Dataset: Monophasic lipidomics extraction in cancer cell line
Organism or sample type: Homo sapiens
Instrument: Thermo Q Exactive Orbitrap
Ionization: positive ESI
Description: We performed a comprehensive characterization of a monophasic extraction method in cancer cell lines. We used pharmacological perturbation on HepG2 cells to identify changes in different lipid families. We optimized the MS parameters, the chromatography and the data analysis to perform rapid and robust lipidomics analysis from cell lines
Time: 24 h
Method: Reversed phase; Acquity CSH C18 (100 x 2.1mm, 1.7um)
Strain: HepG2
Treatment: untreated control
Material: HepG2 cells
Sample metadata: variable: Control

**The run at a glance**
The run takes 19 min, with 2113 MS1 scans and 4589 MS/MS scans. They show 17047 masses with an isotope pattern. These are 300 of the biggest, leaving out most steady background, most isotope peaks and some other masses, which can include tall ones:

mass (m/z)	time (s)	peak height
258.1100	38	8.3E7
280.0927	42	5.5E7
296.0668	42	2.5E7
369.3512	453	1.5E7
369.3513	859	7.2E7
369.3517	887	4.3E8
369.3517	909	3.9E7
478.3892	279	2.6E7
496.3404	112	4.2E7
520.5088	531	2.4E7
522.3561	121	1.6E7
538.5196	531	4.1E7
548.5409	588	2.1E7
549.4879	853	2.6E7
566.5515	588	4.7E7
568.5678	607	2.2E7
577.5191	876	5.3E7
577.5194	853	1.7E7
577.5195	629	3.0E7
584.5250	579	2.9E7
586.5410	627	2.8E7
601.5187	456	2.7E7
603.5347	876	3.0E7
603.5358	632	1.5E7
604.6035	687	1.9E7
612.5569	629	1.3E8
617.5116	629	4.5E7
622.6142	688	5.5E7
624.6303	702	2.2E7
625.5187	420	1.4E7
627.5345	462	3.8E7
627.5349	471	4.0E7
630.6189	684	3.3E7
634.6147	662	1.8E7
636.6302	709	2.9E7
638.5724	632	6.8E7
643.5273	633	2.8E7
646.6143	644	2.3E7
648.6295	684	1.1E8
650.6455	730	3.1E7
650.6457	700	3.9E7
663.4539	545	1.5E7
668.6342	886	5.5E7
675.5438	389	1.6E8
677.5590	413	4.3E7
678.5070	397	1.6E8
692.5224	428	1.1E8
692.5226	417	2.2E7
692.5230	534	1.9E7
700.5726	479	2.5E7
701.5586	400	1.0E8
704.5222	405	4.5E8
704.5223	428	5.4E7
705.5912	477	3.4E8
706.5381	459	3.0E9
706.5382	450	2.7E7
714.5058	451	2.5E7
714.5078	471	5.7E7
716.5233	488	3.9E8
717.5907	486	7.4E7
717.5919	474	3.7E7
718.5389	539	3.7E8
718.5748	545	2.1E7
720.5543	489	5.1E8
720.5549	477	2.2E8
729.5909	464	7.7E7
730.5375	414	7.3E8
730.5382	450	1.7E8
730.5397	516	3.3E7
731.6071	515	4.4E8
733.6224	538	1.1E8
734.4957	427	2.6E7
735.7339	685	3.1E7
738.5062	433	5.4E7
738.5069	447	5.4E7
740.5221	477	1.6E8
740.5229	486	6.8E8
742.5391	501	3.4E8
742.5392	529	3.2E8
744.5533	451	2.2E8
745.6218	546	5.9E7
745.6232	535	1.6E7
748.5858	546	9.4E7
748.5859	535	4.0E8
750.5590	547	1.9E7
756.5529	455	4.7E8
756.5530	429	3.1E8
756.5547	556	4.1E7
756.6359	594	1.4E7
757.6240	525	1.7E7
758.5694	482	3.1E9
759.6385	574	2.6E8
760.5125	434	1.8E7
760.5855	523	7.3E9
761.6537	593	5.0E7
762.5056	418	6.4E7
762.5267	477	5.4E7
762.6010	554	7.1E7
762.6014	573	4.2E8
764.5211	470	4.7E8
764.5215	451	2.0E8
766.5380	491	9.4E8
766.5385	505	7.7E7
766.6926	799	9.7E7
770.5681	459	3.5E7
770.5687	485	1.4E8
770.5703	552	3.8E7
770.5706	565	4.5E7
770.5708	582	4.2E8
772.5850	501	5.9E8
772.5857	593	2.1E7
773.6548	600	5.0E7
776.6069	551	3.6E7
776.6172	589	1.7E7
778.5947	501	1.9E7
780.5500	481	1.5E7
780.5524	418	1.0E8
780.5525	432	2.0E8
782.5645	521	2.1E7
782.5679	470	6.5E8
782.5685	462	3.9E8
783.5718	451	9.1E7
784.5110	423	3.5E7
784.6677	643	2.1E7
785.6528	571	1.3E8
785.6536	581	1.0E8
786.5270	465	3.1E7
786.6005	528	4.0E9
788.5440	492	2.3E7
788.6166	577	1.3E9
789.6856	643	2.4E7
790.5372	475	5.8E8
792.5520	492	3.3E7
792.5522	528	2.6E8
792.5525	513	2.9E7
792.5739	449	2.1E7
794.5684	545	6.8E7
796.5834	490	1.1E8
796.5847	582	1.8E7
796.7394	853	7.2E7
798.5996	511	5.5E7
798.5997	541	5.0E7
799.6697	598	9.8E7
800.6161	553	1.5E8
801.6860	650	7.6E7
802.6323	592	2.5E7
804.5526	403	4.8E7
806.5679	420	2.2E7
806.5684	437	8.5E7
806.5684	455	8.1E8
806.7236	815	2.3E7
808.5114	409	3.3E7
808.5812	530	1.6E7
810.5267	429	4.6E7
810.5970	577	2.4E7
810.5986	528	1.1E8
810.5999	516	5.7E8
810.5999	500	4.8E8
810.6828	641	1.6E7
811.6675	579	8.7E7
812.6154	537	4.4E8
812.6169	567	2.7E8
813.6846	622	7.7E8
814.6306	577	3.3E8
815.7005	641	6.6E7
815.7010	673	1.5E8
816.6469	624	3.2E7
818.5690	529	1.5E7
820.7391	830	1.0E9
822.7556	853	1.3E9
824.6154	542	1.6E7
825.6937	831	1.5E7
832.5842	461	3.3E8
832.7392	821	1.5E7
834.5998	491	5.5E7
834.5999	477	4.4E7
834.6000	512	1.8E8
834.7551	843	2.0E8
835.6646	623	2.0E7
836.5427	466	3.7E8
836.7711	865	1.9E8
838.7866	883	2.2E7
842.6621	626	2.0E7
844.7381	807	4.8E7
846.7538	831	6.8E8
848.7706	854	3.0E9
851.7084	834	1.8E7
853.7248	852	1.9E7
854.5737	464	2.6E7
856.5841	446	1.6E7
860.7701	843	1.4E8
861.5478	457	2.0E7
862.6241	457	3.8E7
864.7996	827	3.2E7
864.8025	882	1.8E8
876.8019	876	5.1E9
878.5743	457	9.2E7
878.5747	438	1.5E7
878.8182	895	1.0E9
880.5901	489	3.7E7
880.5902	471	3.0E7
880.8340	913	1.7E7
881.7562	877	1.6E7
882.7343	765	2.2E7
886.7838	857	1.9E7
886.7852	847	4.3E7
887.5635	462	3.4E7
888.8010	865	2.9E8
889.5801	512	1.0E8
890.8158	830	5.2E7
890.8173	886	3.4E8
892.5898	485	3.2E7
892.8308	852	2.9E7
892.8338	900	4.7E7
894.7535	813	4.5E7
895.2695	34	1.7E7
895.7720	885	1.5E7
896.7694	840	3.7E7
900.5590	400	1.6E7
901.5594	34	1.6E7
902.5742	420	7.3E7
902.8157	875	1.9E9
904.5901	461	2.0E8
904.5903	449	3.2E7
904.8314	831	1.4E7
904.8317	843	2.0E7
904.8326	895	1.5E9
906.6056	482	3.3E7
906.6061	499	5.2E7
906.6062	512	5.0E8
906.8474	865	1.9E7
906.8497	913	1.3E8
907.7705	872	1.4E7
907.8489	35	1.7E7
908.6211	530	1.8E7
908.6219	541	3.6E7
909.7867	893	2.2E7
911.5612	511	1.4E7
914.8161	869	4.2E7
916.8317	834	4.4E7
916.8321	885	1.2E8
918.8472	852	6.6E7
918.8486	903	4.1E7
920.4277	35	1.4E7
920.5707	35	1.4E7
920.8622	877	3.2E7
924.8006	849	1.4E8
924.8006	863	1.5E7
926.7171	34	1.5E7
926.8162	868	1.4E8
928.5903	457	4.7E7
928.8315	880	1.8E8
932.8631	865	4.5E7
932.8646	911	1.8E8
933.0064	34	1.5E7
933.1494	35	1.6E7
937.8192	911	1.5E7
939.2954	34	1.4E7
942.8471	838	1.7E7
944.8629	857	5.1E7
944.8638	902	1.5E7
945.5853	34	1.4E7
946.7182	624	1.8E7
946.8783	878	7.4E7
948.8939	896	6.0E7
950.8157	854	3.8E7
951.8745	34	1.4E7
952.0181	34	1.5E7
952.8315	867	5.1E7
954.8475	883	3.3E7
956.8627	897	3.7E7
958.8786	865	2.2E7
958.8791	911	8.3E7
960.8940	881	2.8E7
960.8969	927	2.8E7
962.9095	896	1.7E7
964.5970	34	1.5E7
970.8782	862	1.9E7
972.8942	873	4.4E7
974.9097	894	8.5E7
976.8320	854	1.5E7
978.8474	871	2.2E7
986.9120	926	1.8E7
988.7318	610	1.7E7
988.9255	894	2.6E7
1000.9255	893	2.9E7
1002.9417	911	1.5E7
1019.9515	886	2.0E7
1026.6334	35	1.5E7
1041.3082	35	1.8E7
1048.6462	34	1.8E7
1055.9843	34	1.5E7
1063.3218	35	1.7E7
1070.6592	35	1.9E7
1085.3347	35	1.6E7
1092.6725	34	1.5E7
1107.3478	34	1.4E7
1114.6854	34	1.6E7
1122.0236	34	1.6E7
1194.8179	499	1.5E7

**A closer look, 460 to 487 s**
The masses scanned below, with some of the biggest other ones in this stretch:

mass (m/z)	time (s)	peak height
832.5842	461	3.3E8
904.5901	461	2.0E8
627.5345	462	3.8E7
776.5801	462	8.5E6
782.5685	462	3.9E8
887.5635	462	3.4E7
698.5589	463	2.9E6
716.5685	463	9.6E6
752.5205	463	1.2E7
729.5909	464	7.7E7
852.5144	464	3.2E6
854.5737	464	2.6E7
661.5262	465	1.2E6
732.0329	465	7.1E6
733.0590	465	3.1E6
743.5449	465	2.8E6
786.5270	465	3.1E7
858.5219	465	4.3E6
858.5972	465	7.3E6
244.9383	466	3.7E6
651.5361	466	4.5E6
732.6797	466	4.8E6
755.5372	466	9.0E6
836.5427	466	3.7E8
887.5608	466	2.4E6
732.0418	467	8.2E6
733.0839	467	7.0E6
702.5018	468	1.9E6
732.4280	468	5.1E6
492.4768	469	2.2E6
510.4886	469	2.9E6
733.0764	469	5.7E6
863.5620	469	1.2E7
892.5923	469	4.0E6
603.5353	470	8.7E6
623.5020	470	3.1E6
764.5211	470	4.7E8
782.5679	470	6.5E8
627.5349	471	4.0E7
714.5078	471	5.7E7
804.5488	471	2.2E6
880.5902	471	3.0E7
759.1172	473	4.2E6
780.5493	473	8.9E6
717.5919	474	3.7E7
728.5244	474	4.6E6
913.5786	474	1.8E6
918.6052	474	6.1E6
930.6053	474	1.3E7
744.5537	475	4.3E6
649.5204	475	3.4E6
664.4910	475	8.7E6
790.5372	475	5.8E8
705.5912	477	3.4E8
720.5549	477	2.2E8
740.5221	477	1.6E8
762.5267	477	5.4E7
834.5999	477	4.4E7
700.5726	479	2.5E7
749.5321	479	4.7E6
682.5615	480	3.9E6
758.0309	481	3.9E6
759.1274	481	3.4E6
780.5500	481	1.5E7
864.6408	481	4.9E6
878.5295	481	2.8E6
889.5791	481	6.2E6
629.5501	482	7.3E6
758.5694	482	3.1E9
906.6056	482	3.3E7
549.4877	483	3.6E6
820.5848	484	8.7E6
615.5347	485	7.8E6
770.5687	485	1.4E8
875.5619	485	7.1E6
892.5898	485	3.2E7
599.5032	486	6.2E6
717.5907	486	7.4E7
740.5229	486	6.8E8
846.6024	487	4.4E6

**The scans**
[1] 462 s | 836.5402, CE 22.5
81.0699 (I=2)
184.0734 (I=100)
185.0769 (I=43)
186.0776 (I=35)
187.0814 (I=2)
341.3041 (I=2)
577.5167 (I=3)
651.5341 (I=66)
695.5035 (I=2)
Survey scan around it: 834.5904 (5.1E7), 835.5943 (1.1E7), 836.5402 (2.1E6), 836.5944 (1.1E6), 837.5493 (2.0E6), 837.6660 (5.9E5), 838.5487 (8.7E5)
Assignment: phosphatidylserine; PS 40:6; C46H78NO10P; [M+H]+.

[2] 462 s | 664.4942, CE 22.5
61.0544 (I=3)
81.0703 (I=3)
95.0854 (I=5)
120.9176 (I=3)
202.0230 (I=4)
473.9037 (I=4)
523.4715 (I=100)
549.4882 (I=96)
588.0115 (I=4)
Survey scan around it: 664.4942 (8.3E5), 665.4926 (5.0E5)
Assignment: PE 30:0, C35H70NO8P, [M+H]+; phosphatidylethanolamine by its class-specific fragments.
Peaks:
  523.4715 C33H63O4+
  95.0854 C7H11+

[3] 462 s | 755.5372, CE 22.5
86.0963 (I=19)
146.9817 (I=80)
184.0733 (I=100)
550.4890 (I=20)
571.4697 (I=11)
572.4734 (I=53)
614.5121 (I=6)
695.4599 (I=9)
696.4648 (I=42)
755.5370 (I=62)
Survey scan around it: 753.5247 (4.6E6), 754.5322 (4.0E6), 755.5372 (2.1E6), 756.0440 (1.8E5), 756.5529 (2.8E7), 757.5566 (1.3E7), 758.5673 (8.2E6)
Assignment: Best ion formula, uncertain: C41H76N2O8P+. This ion alone may not settle the call. (p = 0.66).
Peaks:
  755.5370 C41H76N2O8P+ precursor
  614.5121 C39H68NO4+
  184.0733 C5H15NO4P+
  86.0963 C5H12N+

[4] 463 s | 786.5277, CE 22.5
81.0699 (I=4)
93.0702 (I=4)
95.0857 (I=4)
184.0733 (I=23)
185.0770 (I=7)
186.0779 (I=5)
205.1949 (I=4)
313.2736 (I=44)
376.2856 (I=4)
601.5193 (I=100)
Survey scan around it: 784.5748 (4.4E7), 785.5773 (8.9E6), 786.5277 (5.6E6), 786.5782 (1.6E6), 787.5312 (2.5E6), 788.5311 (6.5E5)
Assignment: Level 3: PS 36:3 | C42H76NO10P | [M+H]+.
Peaks:
  601.5193 C39H69O4+
  376.2856 C23H38NO3+
  313.2736 C19H37O3+
  95.0857 C7H11+
  81.0699 C6H9+

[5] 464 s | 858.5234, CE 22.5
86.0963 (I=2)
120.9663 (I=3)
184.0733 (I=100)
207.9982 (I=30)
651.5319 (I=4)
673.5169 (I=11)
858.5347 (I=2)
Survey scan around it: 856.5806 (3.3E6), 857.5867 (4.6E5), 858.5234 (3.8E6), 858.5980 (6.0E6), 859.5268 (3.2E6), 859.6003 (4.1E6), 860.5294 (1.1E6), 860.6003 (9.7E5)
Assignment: Comes out with scan 1, and the two masses fit one molecule, C46H78NO10P, as [M+H]+ there and [M+Na]+ here. That would make the ion C46H78NNaO10P+.
Peaks:
  858.5347 C46H78NNaO10P+ precursor
  207.9982 C3H8NNaO6P+

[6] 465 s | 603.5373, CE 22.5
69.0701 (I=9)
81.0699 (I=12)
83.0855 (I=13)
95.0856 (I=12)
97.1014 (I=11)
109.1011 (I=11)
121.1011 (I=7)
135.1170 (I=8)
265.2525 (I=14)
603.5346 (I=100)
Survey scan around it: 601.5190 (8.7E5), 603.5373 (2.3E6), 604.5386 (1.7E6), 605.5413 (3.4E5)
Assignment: The ion is C39H71O4+. (p = 1.00). Likely class: Glycerolipids.
Peaks:
  603.5346 C39H71O4+ precursor
  265.2525 C18H33O+
  135.1170 C10H15+
  121.1011 C9H13+
  109.1011 C8H13+
  97.1014 C7H13+
  95.0856 C7H11+
  83.0855 C6H11+
  81.0699 C6H9+
  69.0701 C5H9+

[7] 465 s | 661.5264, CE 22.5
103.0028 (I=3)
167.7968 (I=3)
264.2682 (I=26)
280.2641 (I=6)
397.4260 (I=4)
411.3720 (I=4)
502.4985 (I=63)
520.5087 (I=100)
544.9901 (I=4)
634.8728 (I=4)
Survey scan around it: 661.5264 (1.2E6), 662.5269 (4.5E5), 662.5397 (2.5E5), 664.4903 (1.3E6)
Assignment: Likely the lipid PE-Cer 34:1;O2 (C36H73N2O6P, [M+H]+). (p = 0.72).
Peaks:
  520.5087 C34H66NO2+
  502.4985 C34H64NO+
  280.2641 C18H34NO+
  264.2682 C18H34N+

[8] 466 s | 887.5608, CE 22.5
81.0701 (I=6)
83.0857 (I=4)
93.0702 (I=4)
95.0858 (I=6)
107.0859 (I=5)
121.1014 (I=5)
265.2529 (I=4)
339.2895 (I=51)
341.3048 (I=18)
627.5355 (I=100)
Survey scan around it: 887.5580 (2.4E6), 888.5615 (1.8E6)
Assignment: Ion C47H84O13P+, likely [M+H]+ of C47H83O13P; structure open. (p = 0.94). Likely class: Glycerophospholipids.
Peaks:
  627.5355 C41H71O4+
  341.3048 C21H41O3+
  339.2895 C21H39O3+
  121.1014 C9H13+
  107.0859 C8H11+
  95.0858 C7H11+
  83.0857 C6H11+
  81.0701 C6H9+

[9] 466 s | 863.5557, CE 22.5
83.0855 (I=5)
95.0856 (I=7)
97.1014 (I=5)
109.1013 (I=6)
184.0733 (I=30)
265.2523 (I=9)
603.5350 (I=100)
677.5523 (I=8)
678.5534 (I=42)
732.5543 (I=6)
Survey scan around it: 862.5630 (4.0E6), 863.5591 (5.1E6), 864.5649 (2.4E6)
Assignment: The ion is C50H81NaO8P+. This ion alone may not settle the call. (p = 0.95).
Peaks:
  677.5523 C45H73O4+
  265.2523 C18H33O+
  109.1013 C8H13+
  97.1014 C7H13+
  95.0856 C7H11+
  83.0855 C6H11+

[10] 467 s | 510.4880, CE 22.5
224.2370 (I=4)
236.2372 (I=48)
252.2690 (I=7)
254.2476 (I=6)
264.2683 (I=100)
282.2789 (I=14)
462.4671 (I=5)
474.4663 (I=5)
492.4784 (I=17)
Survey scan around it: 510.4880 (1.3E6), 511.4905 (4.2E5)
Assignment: ceramide; Cer 32:1;O2; C32H63NO3; [M+H]+. Sum composition; the individual chains are not resolved.
Peaks:
  492.4784 C32H62NO2+ loss of H2O
  474.4663 C32H60NO+ loss of 2 H2O
  462.4671 C31H60NO+ loss of CH4O2
  282.2789 C18H36NO+
  264.2683 C18H34N+
  254.2476 C16H32NO+
  252.2690 C17H34N+
  236.2372 C16H30N+
  224.2370 C15H30N+

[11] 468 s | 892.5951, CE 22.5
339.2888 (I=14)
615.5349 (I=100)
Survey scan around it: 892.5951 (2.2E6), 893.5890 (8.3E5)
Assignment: Lipid: PI 37:3 (C46H83O13P, [M+NH4]+).
Peaks:
  615.5349 C40H71O4+
  339.2888 C21H39O3+

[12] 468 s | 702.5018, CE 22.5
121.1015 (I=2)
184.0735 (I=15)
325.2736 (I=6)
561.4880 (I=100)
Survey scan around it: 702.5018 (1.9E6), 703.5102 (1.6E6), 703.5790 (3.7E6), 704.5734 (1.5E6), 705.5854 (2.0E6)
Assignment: The ion is C38H73NO8P+. (p = 1.00). Likely class: Glycerophospholipids.
Peaks:
  561.4880 C36H65O4+
  325.2736 C20H37O3+
  184.0735 C5H15NO4P+

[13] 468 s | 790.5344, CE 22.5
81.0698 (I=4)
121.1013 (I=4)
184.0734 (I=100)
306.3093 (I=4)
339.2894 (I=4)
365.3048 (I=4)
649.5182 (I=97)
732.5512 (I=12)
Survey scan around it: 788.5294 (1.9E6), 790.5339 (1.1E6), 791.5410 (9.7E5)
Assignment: The ion is C45H77NO8P+. (p = 1.00). Likely class: Glycerophospholipids.
Peaks:
  649.5182 C43H69O4+
  365.3048 C23H41O3+
  184.0734 C5H15NO4P+

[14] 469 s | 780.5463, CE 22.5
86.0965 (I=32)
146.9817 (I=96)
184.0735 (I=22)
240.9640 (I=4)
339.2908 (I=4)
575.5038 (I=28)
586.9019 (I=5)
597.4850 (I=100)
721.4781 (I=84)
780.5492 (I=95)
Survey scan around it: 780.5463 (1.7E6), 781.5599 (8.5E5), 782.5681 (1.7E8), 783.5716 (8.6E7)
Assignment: Ion C42H80NNaO8P+, likely [M+Na]+ of C42H80NO8P; structure open. (p = 0.98). Likely class: Glycerophospholipids.
Peaks:
  780.5492 C42H80NNaO8P+ precursor
  721.4781 C39H71NaO8P+ loss of C3H9N
  339.2908 C21H39O3+
  146.9817 C2H5NaO4P+
  86.0965 C5H12N+

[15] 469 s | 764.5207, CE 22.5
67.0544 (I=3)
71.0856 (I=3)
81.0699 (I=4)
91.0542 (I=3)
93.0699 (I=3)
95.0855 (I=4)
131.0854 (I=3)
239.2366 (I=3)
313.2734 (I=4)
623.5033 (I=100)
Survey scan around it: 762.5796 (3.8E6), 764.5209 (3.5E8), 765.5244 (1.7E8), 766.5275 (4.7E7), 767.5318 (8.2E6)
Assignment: Lipid: PE 38:6 (C43H74NO8P, [M+H]+). Only the total of carbons and double bonds is known.
Peaks:
  623.5033 C41H67O4+
  95.0855 C7H11+

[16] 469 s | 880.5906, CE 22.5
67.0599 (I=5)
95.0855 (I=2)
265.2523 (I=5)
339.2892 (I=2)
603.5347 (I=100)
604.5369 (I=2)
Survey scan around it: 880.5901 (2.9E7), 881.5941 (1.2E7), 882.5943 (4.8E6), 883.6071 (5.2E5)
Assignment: [M+NH4]+ of PI 36:2, C45H83O13P (rule-based lipid annotation). Sum composition; the individual chains are not resolved.
Peaks:
  603.5347 C39H71O4+
  265.2523 C18H33O+

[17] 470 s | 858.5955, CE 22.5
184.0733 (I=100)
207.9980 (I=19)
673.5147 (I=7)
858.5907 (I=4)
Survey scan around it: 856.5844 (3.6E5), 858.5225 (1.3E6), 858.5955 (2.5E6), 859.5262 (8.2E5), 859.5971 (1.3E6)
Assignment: [M+H]+ of PC 42:8, C50H84NO8P. (p = 0.97).
Peaks:
  858.5907 C50H85NO8P+ precursor
  673.5147 C38H74O7P+
  184.0733 C5H15NO4P+

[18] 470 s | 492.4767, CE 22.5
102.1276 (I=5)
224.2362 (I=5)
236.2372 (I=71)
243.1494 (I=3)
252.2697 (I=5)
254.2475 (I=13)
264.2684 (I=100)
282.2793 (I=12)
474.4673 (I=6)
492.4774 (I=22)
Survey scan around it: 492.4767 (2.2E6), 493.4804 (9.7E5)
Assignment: Appears at about the same time as scan 10, and the two masses fit one molecule, C32H63NO3, as [M+H]+ there and [M+H-H2O]+ here. The ion is then C32H62NO2+.
Peaks:
  492.4774 C32H62NO2+ precursor
  474.4673 C32H60NO+ loss of H2O
  282.2793 C18H36NO+
  264.2684 C18H34N+
  254.2475 C16H32NO+
  252.2697 C17H34N+
  236.2372 C16H30N+
  224.2362 C15H30N+
  102.1276 C6H16N+

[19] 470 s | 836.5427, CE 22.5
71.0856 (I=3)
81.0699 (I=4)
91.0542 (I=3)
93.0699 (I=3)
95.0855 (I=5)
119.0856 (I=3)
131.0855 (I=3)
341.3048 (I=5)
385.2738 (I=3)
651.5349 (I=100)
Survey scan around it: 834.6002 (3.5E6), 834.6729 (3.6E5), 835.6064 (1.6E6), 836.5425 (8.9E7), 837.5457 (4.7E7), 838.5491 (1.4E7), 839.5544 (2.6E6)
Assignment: [M+H]+ of PS 40:6, C46H78NO10P (rule-based lipid annotation).
Peaks:
  341.3048 C21H41O3+
  95.0855 C7H11+

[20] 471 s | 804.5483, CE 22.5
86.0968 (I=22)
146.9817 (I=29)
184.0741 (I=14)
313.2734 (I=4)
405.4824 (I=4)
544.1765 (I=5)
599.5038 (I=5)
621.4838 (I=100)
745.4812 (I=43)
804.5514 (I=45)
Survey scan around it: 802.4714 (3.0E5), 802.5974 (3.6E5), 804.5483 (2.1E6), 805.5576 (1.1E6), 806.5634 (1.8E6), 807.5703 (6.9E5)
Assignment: Ion C44H80NNaO8P+, likely [M+Na]+ of C44H80NO8P; structure open. (p = 0.92). Likely class: Glycerophospholipids.
Peaks:
  804.5514 C44H80NNaO8P+ precursor
  745.4812 C41H71NaO8P+ loss of C3H9N
  313.2734 C19H37O3+
  146.9817 C2H5NaO4P+
  86.0968 C5H12N+

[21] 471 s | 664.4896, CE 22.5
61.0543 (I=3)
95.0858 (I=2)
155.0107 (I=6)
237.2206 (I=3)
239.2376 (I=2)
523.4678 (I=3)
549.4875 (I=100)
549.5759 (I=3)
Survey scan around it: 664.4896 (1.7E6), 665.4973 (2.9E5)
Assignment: The ion is C35H71NO8P+. (p = 1.00). Likely class: Glycerophospholipids.
Peaks:
  155.0107 C3H8O5P+

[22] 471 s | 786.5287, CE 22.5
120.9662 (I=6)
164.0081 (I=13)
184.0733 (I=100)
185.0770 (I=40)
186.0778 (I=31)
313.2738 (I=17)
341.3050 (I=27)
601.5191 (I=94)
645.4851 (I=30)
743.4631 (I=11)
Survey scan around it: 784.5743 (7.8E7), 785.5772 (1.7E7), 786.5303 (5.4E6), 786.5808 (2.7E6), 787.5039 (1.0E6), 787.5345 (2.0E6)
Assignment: [M+H]+ of PS 36:3, C42H76NO10P (rule-based lipid annotation). Sum composition; the individual chains are not resolved.
Peaks:
  645.4851 C36H70O7P+
  601.5191 C39H69O4+
  341.3050 C21H41O3+
  313.2738 C19H37O3+

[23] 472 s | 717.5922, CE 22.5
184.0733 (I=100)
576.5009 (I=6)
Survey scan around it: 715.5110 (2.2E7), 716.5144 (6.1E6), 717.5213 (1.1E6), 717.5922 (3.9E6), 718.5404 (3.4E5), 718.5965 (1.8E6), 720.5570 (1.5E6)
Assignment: Ion C40H82N2O6P+, likely [M+H]+ of C40H81N2O6P; structure open. (p = 1.00). Likely class: Sphingolipids.
Peaks:
  184.0733 C5H15NO4P+

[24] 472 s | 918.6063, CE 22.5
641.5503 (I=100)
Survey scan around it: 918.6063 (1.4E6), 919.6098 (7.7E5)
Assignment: phosphatidylinositol; PI 39:4; C48H85O13P; [M+NH4]+.
Peaks:
  641.5503 C42H73O4+

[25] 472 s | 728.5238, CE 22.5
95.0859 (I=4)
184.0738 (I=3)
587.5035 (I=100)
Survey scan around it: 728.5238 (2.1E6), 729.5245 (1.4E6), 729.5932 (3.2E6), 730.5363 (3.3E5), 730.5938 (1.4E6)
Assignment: The ion is C40H75NO8P+. (p = 0.99). Likely class: Glycerophospholipids.
Peaks:
  587.5035 C38H67O4+
  95.0859 C7H11+

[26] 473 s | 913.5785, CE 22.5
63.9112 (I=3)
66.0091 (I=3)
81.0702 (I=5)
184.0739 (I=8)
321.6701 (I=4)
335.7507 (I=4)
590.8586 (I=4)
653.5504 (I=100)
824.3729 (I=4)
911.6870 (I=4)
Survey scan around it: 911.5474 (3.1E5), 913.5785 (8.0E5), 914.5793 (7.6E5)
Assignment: [M+H]+ of PI 40:5, C49H85O13P. (p = 0.94).
Peaks:
  81.0702 C6H9+

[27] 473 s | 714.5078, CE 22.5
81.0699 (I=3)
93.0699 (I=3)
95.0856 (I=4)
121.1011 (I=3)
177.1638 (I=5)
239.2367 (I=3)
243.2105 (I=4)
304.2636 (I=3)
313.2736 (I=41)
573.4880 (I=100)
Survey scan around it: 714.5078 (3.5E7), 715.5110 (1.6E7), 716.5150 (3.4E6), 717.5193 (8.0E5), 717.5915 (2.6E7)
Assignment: Lipid: PE 34:3 (C39H72NO8P, [M+H]+). Sum composition; the individual chains are not resolved.
Peaks:
  573.4880 C37H65O4+
  313.2736 C19H37O3+
  177.1638 C13H21+
  95.0856 C7H11+

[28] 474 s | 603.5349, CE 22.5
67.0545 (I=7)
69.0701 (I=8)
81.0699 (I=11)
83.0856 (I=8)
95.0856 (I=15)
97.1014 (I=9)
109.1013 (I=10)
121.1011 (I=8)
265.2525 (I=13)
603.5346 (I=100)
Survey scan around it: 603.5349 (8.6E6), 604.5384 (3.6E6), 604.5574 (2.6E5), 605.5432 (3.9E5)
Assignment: Comes out with scan 16, which has this ion among its fragments, so it may be a piece formed before the scan. Without that clue: The ion is C39H71O4+. (p = 1.00). Likely class: Glycerolipids.
Peaks:
  603.5346 C39H71O4+ precursor
  265.2525 C18H33O+
  121.1011 C9H13+
  109.1013 C8H13+
  97.1014 C7H13+
  95.0856 C7H11+
  83.0856 C6H11+
  81.0699 C6H9+
  69.0701 C5H9+
  67.0545 C5H7+

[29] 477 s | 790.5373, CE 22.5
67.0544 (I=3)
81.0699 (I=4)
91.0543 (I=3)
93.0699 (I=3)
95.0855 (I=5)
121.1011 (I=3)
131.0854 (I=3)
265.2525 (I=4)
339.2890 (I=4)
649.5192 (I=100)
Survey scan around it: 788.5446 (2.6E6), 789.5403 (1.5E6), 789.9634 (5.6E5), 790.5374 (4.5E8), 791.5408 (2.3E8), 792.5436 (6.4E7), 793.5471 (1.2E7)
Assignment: PE 40:7, C45H76NO8P, [M+H]+; phosphatidylethanolamine by its class-specific fragments.
Peaks:
  649.5192 C43H69O4+
  95.0855 C7H11+

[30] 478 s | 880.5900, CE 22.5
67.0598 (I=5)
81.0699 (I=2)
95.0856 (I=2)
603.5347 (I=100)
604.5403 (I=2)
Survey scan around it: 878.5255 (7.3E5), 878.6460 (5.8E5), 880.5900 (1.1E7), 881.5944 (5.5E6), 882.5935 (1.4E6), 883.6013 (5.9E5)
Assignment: Lipid: PI 36:2 (C45H83O13P, [M+NH4]+). Only the total of carbons and double bonds is known.
Peaks:
  603.5347 C39H71O4+

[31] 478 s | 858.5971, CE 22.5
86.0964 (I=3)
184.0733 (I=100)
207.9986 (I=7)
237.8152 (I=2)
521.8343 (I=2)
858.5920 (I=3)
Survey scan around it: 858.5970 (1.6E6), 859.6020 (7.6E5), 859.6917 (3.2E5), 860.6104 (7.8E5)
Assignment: Fragments are those of a phosphatidylcholine. Mass fits PC 42:8, C50H84NO8P, as [M+H]+.
Peaks:
  858.5920 C50H85NO8P+ precursor
  184.0733 C5H15NO4P+

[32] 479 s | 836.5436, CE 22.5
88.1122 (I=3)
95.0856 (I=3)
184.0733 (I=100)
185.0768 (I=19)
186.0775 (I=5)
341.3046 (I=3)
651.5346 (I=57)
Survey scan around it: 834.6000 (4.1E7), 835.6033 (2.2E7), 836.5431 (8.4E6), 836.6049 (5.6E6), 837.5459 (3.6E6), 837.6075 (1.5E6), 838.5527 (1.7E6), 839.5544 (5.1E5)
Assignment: phosphatidylserine; PS 40:6; C46H78NO10P; [M+H]+. Sum composition; the individual chains are not resolved.

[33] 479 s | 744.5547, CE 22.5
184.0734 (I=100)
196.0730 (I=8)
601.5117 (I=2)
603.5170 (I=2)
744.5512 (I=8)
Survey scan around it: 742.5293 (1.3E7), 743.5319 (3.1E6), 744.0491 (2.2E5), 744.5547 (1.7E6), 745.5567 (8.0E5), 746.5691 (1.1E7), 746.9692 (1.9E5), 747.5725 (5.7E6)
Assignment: The ion is C41H79NO8P+. (p = 1.00). Likely class: Glycerophospholipids.
Peaks:
  744.5512 C41H79NO8P+ precursor
  196.0730 C6H15NO4P+
  184.0734 C5H15NO4P+

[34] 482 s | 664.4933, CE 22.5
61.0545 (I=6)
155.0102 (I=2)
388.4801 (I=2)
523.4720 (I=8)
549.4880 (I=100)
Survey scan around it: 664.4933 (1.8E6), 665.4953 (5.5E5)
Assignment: The ion is C35H71NO8P+. (p = 1.00). Likely class: Glycerophospholipids.
Peaks:
  523.4720 C33H63O4+

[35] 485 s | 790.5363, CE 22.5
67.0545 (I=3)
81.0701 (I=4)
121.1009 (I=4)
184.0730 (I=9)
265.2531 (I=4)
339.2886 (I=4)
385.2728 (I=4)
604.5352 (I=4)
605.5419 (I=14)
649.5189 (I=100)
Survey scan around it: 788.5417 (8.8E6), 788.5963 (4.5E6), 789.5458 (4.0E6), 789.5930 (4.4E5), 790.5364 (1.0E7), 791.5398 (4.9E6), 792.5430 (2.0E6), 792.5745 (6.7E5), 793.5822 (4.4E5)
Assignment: The ion is C45H77NO8P+. (p = 1.00). Likely class: Glycerophospholipids.
Peaks:
  649.5189 C43H69O4+
  184.0730 C5H15NO4P+
  81.0701 C6H9+

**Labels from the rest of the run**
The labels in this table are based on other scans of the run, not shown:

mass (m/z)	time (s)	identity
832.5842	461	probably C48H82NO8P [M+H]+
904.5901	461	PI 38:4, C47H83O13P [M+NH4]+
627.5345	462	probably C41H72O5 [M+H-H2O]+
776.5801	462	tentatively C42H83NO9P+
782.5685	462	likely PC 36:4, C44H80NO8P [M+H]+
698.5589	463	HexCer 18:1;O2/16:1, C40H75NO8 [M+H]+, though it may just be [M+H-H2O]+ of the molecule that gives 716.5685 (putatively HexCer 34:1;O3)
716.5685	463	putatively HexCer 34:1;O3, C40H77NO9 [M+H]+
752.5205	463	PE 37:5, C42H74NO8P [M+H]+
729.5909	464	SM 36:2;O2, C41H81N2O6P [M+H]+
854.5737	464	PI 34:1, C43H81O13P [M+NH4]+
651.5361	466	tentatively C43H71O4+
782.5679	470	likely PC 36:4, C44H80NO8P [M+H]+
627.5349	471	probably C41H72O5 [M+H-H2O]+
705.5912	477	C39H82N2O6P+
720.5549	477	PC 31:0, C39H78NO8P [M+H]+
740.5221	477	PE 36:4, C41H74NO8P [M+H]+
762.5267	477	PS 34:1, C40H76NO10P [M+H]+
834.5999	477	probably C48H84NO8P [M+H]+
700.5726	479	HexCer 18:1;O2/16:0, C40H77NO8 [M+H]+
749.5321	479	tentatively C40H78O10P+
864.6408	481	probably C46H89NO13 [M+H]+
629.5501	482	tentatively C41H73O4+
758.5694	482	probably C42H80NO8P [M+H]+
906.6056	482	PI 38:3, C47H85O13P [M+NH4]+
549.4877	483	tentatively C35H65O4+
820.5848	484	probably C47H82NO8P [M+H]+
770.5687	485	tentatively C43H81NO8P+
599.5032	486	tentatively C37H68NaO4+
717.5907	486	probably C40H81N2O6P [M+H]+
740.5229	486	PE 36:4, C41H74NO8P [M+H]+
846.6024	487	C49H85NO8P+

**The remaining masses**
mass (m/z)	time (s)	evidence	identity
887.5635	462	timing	probably [M+H]+ of the molecule that gives 904.5901 (PI 38:4)
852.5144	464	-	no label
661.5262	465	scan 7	likely PE-Cer 34:1;O2, C36H73N2O6P [M+H]+
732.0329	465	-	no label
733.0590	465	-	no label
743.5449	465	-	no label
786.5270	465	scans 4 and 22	PS 36:3, C42H76NO10P [M+H]+
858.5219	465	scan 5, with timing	probably [M+Na]+ of the molecule that gives 836.5427 (PS 40:6)
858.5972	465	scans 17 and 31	PC 42:8, C50H84NO8P [M+H]+
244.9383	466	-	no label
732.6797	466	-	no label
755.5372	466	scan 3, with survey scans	probably an isotope peak of 754.5337, and not the ion that its scan alone suggests
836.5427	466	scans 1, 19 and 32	PS 40:6, C46H78NO10P [M+H]+
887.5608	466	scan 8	probably C47H83O13P [M+H]+
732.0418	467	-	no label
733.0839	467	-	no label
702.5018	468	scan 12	C38H73NO8P+
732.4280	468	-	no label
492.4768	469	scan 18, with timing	probably [M+H-H2O]+ of the molecule that gives 510.4886 (Cer 32:1;O2)
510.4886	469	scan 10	Cer 32:1;O2, C32H63NO3 [M+H]+
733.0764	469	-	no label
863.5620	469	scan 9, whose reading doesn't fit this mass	no label
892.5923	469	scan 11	PI 37:3, C46H83O13P [M+NH4]+
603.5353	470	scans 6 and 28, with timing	C39H71O4+, probably an in-source fragment of the molecule that gives 880.5902 (PI 36:2)
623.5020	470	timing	probably an in-source fragment of the molecule that gives 764.5211 (PE 38:6)
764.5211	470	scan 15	PE 38:6, C43H74NO8P [M+H]+
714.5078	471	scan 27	PE 34:3, C39H72NO8P [M+H]+
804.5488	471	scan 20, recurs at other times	probably C44H80NO8P [M+Na]+ (perhaps background, or a peak's tail)
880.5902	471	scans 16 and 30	PI 36:2, C45H83O13P [M+NH4]+
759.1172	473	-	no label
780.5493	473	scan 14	probably C42H80NO8P [M+Na]+
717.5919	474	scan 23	probably C40H81N2O6P [M+H]+
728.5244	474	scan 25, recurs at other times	C40H75NO8P+ (perhaps background, or a peak's tail)
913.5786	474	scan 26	PI 40:5, C49H85O13P [M+H]+
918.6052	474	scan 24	PI 39:4, C48H85O13P [M+NH4]+
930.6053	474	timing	probably [M+NH4]+ of the molecule that gives 913.5786 (PI 40:5)
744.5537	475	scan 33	C41H79NO8P+
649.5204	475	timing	probably an in-source fragment of the molecule that gives 790.5372 (PE 40:7)
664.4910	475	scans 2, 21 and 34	PE 30:0, C35H70NO8P [M+H]+
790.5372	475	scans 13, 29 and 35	PE 40:7, C45H76NO8P [M+H]+
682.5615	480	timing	probably [M+H-H2O]+ of the molecule that gives 700.5726 (HexCer 18:1;O2/16:0)
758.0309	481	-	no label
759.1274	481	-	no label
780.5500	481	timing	probably [M+Na]+ of the molecule that gives 758.5694 (C42H80NO8P)
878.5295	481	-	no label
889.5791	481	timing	probably [M+H]+ of the molecule that gives 906.6056 (PI 38:3)
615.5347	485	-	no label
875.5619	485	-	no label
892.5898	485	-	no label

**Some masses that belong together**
- At 461 s, 2 masses probably come from one molecule, PI 38:4 (C47H83O13P): 904.5901 [M+NH4]+ and 887.5635 [M+H]+.
- At 466 s, 2 masses probably come from one molecule, PS 40:6 (C46H78NO10P): 836.5427 [M+H]+ and 858.5219 [M+Na]+.
- At 469 s, 2 masses probably come from one molecule, Cer 32:1;O2 (C32H63NO3): 510.4886 [M+H]+ and 492.4768 [M+H-H2O]+.
- At 470 s, 2 masses probably come from one molecule, PE 38:6 (C43H74NO8P): 764.5211 [M+H]+ and 623.5020 fragment.
- At 471 s, 2 masses probably come from one molecule, PI 36:2 (C45H83O13P): 880.5902 [M+NH4]+ and 603.5353 fragment.
- At 474 s, 2 masses probably come from one molecule, PI 40:5 (C49H85O13P): 913.5786 [M+H]+ and 930.6053 [M+NH4]+.
- At 475 s, 2 masses probably come from one molecule, PE 40:7 (C45H76NO8P): 790.5372 [M+H]+ and 649.5204 fragment.
- At 479 s, 2 masses probably come from one molecule, HexCer 18:1;O2/16:0 (C40H77NO8): 700.5726 [M+H]+ and 682.5615 [M+H-H2O]+.
- At 482 s, 2 masses probably come from one molecule, PI 38:3 (C47H85O13P): 906.6056 [M+NH4]+ and 889.5791 [M+H]+.
- At 482 s, 2 masses probably come from one molecule, C42H80NO8P: 758.5694 [M+H]+ and 780.5500 [M+Na]+.